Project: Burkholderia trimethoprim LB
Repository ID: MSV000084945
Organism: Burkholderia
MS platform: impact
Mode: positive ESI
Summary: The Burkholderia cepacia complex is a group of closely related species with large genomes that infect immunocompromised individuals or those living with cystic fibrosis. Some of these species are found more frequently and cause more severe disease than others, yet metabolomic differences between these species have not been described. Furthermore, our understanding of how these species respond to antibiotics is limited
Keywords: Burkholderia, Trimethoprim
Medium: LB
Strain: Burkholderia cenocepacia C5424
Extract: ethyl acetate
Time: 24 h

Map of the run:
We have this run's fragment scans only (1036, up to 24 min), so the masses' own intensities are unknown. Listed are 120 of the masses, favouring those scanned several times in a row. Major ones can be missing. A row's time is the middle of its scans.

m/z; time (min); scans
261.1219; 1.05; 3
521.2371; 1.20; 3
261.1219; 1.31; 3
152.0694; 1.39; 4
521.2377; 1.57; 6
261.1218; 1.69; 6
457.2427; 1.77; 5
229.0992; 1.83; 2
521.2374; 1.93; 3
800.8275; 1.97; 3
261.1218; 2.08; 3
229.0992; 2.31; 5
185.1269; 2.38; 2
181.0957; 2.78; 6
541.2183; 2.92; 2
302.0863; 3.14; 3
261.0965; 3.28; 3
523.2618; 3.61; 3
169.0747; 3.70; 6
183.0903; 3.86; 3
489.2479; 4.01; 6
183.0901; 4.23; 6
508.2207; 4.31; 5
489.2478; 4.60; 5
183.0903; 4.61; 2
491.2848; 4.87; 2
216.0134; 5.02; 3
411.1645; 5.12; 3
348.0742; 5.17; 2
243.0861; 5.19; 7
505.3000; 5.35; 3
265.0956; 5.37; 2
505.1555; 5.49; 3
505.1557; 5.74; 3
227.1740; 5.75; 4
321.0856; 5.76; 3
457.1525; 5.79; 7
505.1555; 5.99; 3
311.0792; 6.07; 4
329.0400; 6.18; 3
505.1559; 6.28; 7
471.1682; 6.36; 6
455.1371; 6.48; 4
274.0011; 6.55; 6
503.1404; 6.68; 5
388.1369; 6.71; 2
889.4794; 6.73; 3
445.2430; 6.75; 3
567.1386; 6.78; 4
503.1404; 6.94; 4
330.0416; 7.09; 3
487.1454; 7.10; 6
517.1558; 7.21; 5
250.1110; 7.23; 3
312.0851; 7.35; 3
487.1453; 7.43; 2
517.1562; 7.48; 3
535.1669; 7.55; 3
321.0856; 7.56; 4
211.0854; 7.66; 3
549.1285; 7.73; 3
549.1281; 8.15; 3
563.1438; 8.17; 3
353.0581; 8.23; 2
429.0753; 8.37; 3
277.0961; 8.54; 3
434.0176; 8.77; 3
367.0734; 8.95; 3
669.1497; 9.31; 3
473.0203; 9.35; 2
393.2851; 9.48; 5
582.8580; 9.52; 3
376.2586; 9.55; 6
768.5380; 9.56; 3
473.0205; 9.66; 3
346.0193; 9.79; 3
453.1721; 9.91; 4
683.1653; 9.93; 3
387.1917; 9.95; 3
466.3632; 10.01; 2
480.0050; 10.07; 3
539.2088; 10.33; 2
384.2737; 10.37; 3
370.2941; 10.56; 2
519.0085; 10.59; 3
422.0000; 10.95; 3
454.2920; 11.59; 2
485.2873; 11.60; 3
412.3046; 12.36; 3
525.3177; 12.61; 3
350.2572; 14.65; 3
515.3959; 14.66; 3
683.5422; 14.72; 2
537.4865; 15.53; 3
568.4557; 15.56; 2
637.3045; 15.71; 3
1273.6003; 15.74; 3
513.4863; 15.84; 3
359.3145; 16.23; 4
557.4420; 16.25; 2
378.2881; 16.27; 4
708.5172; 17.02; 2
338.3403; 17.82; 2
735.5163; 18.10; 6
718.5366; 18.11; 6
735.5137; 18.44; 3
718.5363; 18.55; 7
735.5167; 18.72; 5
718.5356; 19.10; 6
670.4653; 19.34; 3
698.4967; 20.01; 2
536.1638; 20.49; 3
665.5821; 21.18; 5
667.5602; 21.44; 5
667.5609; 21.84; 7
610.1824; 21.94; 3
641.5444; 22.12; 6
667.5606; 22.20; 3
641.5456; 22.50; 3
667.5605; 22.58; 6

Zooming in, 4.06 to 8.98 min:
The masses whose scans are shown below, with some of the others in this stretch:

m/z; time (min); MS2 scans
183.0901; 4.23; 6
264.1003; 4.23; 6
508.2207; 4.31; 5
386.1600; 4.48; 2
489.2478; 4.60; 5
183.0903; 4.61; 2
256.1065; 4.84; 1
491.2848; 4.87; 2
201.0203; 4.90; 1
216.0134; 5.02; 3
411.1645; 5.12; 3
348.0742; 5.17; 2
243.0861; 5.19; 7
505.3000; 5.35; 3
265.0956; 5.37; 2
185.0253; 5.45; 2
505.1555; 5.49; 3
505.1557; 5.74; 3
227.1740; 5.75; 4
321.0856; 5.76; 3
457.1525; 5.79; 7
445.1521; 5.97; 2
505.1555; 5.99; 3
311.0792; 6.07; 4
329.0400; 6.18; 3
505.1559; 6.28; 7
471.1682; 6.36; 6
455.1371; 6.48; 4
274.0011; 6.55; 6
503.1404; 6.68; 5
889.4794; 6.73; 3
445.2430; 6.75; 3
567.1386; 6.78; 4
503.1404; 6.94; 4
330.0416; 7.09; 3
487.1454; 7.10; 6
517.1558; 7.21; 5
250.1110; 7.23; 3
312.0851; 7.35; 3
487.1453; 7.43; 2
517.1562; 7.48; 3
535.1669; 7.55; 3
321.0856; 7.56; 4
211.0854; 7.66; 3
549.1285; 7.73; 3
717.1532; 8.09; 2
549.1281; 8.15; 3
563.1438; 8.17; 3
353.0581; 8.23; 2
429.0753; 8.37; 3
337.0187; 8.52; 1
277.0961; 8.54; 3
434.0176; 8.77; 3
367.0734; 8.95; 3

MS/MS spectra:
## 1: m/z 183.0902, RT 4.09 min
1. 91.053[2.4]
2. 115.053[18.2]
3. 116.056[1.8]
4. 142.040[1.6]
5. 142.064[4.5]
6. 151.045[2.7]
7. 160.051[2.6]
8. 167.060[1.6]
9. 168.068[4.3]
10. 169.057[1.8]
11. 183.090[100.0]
Likely Harman, Cc1nccc2c1[nH]c1ccccc12 (C12H10N2, [M+H]+). Likely class: Harmala alkaloids.
Annotated peaks:
  183.090 C12H11N2+ precursor
  167.060 C11H7N2+ loss of CH4
  142.064 C10H8N+ loss of C2H3N
  115.053 C9H7+ loss of C3H4N2
  91.053 C7H7+ loss of C5H4N2
Ranked candidates for C12H10N2 [M+H]+:
  Harman, Cc1nccc2c1[nH]c1ccccc12 (89%)
  other (11%)

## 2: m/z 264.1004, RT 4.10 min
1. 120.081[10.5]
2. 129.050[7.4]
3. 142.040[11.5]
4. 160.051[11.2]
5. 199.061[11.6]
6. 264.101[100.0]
C17H14NO2+; most likely C17H13NO2 as [M+H]+. No structure assigned. A better scan would help confirm this.

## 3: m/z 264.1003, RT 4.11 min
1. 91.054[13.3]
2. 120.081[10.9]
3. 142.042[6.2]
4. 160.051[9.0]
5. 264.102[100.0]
The ion is C17H14NO2+. A better scan would help confirm this.
Annotated peaks:
  264.102 C17H14NO2+ precursor
  91.054 C7H7+

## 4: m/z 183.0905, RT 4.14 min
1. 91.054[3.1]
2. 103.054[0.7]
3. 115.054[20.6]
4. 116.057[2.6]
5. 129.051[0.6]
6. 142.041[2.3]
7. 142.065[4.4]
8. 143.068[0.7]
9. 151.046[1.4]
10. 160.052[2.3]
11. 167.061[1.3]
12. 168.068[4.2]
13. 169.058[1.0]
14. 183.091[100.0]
Likely Harman, Cc1nccc2c1[nH]c1ccccc12 (C12H10N2, [M+H]+).
Annotated peaks:
  183.091 C12H11N2+ precursor
  167.061 C11H7N2+ loss of CH4
  142.065 C10H8N+ loss of C2H3N
  115.054 C9H7+ loss of C3H4N2
  91.054 C7H7+ loss of C5H4N2
Ranked candidates for C12H10N2 [M+H]+:
  Harman, Cc1nccc2c1[nH]c1ccccc12 (89%)
  other (11%)

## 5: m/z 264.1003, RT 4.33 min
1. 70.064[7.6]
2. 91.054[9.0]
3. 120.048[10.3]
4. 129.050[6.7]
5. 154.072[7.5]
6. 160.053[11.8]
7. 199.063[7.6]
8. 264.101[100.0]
Ion formula probably C17H14NO2+.

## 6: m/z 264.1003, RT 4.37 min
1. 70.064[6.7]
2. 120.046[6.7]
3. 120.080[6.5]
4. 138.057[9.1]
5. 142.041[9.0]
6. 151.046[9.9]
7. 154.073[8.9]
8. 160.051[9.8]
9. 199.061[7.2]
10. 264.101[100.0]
Ion formula probably C17H14NO2+. A better scan would help confirm this.

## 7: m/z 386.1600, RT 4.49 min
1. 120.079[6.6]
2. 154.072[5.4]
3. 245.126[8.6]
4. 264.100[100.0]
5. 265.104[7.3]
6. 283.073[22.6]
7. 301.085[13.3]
Ranked ion formulas (unconfirmed): C21H24NO6+, score 0.35.

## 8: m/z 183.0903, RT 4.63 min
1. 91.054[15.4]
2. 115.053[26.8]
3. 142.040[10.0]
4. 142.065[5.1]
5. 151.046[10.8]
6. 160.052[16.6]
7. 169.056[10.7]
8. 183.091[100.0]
Harman, Cc1nccc2c1[nH]c1ccccc12; C12H10N2, [M+H]+. No standard was run.

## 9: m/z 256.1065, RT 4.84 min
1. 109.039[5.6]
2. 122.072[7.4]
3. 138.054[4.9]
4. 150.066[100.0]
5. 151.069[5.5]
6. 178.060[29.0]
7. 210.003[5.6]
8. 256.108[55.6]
Ion formula probably C14H14N3O2+.
Annotated peaks:
  256.108 C14H14N3O2+ precursor
  178.060 C8H8N3O2+ loss of C6H6
  150.066 C7H8N3O+
  138.054 C7H8NO2+
  122.072 C6H8N3+
  109.039 C5H5N2O+

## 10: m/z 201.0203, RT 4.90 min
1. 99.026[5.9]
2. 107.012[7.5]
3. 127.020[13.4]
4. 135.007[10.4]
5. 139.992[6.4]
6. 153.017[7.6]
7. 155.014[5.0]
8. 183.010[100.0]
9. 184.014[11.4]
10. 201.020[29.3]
C8H9O4S+; most likely C8H8O4S as [M+H]+. No structure assigned.
Annotated peaks:
  201.020 C8H9O4S+ precursor
  183.010 C8H7O3S+ loss of H2O
  155.014 C7H7O2S+ loss of CH2O2
  153.017 C7H5O4+ loss of CH4S
  127.020 C6H7OS+ loss of C2H2O3
  99.026 C5H7S+
Ranked candidates for C8H8O4S [M+H]+:
  CSc1cc(O)c(C(=O)O)cc1O (in silico) (7%)
  CSc1ccc(C(=O)O)c(O)c1O (in silico) (3%)
  CSc1cc(O)c(O)c(C(=O)O)c1 (in silico) (3%)
  other (87%)

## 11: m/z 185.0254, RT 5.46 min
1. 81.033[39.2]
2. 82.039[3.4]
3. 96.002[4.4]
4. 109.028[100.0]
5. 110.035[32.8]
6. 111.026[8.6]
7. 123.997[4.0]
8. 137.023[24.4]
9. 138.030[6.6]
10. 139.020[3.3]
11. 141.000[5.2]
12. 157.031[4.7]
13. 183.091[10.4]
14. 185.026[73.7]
The ion is C8H9O3S+.
Annotated peaks:
  185.026 C8H9O3S+ precursor
  157.031 C7H9O2S+ loss of CO
  141.000 C6H5O2S+ loss of C2H4O
  137.023 C7H5O3+ loss of CH4S
  111.026 C6H7S+ loss of C2H2O3
  109.028 C6H5O2+ loss of C2H4OS
  81.033 C5H5O+
Ranked candidates for C8H8O3S [M+H]+:
  CSc1cc(C=O)cc(O)c1O (in silico) (7%)
  S-methyl 2,3-dihydroxybenzenecarbothioate, CSC(=O)c1cccc(O)c1O (6%)
  other (87%)

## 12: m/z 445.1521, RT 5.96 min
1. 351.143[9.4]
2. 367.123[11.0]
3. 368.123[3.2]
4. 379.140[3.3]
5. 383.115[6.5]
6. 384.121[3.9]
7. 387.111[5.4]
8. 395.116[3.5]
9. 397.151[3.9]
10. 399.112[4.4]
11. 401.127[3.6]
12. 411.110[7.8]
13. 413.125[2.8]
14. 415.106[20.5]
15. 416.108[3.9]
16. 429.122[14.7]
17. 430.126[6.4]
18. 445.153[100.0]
C21H25N4O5S+; most likely C21H24N4O5S as [M+H]+. No structure assigned.
Annotated peaks:
  445.153 C21H25N4O5S+ precursor
  429.122 C20H21N4O5S+ loss of CH4
  415.106 C19H19N4O5S+ loss of C2H6
  413.125 C20H21N4O4S+ loss of CH4O
  411.110 C20H19N4O4S+
  401.127 C19H21N4O4S+ loss of C2H4O
  399.112 C19H19N4O4S+ loss of C2H6O
  395.116 C20H19N4O3S+
  387.111 C18H19N4O4S+ loss of C3H6O
  383.115 C19H19N4O3S+ loss of C2H6O2
  367.123 C19H19N4O2S+ loss of C2H6O3
  351.143 C19H19N4O3+ loss of C2H6O2S

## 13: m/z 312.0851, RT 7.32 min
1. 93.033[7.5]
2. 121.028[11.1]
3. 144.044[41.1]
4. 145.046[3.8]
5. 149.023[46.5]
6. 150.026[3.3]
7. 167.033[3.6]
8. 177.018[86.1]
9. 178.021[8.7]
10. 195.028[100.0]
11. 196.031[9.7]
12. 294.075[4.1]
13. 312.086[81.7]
C17H14NO5+; most likely C17H13NO5 as [M+H]+. No structure assigned.
Annotated peaks:
  312.086 C17H14NO5+ precursor
  294.075 C17H12NO4+ loss of H2O
  195.028 C9H7O5+
  177.018 C9H5O4+
  149.023 C8H5O3+
  144.044 C9H6NO+
  121.028 C7H5O2+
  93.033 C6H5O+

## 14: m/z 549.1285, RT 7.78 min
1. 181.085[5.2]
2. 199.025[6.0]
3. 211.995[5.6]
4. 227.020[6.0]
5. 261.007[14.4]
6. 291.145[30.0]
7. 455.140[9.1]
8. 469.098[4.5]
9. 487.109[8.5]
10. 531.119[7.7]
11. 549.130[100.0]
Mass differences fit H2O to 531.119. Ranked ion formulas (unconfirmed): C28H25N2O8S+, score 0.17.

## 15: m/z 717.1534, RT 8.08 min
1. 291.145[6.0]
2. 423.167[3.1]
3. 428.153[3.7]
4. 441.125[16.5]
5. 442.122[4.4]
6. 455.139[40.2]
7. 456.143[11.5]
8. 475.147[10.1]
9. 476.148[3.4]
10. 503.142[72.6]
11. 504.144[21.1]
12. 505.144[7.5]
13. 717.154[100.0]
Ranked ion formulas (unconfirmed): C23H33N4O22+, score 0.10.

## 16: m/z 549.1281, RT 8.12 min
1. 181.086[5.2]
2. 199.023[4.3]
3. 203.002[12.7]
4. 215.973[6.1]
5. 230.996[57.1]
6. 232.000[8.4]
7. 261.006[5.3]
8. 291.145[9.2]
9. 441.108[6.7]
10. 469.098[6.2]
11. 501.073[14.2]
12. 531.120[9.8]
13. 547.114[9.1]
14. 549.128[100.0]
Mass differences fit H2O to 531.120. Ranked ion formulas (unconfirmed): C24H25N2O13+, score 0.10.

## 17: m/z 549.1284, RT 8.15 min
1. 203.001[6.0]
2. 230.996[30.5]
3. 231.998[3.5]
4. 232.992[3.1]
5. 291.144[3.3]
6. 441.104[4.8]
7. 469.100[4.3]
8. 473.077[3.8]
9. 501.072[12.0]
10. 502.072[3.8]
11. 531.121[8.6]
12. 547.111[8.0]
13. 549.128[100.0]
Mass differences fit H2O to 531.121. Ranked ion formulas (unconfirmed): C28H25N2O8S+, score 0.17.

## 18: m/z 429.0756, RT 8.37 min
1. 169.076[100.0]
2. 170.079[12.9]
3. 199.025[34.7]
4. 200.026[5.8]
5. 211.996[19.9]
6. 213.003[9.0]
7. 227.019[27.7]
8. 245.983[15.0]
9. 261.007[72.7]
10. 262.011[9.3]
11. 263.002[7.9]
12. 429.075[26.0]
Ranked ion formulas (unconfirmed): C16H17N2O12+, score 0.16.

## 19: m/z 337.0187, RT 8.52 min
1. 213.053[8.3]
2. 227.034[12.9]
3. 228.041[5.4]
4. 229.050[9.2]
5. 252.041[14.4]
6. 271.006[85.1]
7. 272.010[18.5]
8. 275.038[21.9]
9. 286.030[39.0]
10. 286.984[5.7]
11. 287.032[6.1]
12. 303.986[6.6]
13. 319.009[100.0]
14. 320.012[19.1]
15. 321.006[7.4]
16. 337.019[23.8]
C15H13O5S2+; most likely C15H12O5S2 as [M+H]+. No structure assigned.
Annotated peaks:
  337.019 C15H13O5S2+ precursor
  319.009 C15H11O4S2+ loss of H2O
  275.038 C14H11O4S+ loss of CH2OS
  229.050 C13H9O4+
  213.053 C13H9O3+

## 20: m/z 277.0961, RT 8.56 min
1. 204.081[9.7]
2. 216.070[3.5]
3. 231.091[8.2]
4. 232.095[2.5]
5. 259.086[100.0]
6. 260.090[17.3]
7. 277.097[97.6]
C17H13N2O2+; most likely C17H12N2O2 as [M+H]+. No structure assigned.
Annotated peaks:
  277.097 C17H13N2O2+ precursor
  259.086 C17H11N2O+ loss of H2O
  231.091 C16H11N2+ loss of CH2O2
  204.081 C15H10N+ loss of C2H3NO2

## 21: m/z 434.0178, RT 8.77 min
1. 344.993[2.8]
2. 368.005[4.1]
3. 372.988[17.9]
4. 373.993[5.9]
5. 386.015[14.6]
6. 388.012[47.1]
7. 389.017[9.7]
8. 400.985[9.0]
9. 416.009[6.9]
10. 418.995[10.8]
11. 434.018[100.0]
Mass differences fit H2O to 416.009, CH2O2 to 388.012, CH4S to 386.015. Ranked ion formulas (unconfirmed): C20H14Cl2NO6+, score 0.43.

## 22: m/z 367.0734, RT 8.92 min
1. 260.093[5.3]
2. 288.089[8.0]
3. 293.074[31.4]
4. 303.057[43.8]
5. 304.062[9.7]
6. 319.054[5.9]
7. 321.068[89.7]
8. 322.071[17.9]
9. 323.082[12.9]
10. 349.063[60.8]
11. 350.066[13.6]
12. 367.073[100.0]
C19H15N2O4S+; most likely C19H14N2O4S as [M+H]+. No structure assigned.
Annotated peaks:
  367.073 C19H15N2O4S+ precursor
  349.063 C19H13N2O3S+ loss of H2O
  323.082 C18H15N2O2S+ loss of CO2
  321.068 C18H13N2O2S+ loss of CH2O2
  319.054 C18H11N2O2S+ loss of CH4O2
  303.057 C18H11N2OS+ loss of CH2O2 + H2O
  293.074 C17H13N2OS+ loss of C2H2O3

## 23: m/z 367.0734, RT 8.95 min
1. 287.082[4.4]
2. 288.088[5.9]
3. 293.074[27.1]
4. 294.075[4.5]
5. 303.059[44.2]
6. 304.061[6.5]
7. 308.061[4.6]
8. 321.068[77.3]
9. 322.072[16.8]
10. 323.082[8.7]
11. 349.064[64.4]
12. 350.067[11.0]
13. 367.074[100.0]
C19H15N2O4S+; most likely C19H14N2O4S as [M+H]+. No structure assigned.
Annotated peaks:
  367.074 C19H15N2O4S+ precursor
  349.064 C19H13N2O3S+ loss of H2O
  323.082 C18H15N2O2S+ loss of CO2
  321.068 C18H13N2O2S+ loss of CH2O2
  303.059 C18H11N2OS+ loss of CH2O2 + H2O
  293.074 C17H13N2OS+ loss of C2H2O3

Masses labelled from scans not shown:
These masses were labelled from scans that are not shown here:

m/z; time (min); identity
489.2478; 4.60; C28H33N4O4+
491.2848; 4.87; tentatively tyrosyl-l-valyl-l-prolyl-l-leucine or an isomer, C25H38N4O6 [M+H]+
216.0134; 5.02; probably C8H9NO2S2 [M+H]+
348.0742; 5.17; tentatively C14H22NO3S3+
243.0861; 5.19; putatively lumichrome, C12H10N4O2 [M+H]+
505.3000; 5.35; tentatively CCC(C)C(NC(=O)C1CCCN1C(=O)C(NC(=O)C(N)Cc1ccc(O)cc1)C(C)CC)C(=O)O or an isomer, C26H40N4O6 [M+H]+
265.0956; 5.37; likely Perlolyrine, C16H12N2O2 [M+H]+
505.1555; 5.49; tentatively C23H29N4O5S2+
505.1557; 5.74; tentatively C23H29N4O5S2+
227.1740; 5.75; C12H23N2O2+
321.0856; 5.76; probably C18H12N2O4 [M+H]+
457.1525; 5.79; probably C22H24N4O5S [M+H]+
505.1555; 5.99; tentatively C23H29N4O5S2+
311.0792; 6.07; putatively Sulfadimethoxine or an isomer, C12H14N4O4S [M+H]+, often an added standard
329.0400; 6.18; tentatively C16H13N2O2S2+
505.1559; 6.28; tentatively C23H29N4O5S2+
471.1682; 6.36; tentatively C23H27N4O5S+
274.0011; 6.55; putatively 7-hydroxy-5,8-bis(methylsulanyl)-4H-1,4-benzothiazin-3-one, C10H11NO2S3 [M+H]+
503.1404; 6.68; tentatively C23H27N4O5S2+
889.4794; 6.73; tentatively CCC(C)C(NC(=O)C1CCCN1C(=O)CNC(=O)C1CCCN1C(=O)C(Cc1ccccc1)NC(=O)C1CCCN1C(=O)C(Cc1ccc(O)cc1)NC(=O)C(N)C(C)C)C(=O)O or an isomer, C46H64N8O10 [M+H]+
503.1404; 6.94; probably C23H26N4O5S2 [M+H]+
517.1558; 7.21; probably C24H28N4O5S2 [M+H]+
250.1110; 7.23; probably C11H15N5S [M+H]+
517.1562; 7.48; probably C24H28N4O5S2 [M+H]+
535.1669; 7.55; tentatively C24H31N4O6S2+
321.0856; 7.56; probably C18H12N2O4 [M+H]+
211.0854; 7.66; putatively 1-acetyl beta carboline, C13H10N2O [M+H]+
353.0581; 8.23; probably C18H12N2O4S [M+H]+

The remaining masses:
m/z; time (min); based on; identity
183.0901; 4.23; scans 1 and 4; likely Harman, C12H10N2 [M+H]+
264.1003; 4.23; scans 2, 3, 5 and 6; probably C17H13NO2 [M+H]+
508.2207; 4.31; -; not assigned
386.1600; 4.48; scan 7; not assigned
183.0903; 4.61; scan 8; likely Harman, C12H10N2 [M+H]+
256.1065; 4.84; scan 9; tentatively C14H14N3O2+
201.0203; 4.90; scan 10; probably C8H8O4S [M+H]+
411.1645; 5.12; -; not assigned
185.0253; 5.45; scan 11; C8H9O3S+
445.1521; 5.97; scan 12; probably C21H24N4O5S [M+H]+
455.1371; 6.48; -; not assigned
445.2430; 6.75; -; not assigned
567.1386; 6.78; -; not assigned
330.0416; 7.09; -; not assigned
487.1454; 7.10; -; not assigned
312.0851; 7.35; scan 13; probably C17H13NO5 [M+H]+
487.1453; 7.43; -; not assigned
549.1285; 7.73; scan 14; not assigned
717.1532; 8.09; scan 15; not assigned
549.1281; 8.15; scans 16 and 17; not assigned
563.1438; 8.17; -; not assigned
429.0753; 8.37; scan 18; not assigned
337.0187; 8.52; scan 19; probably C15H12O5S2 [M+H]+
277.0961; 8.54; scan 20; probably C17H12N2O2 [M+H]+
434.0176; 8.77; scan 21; not assigned
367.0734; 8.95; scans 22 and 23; probably C19H14N2O4S [M+H]+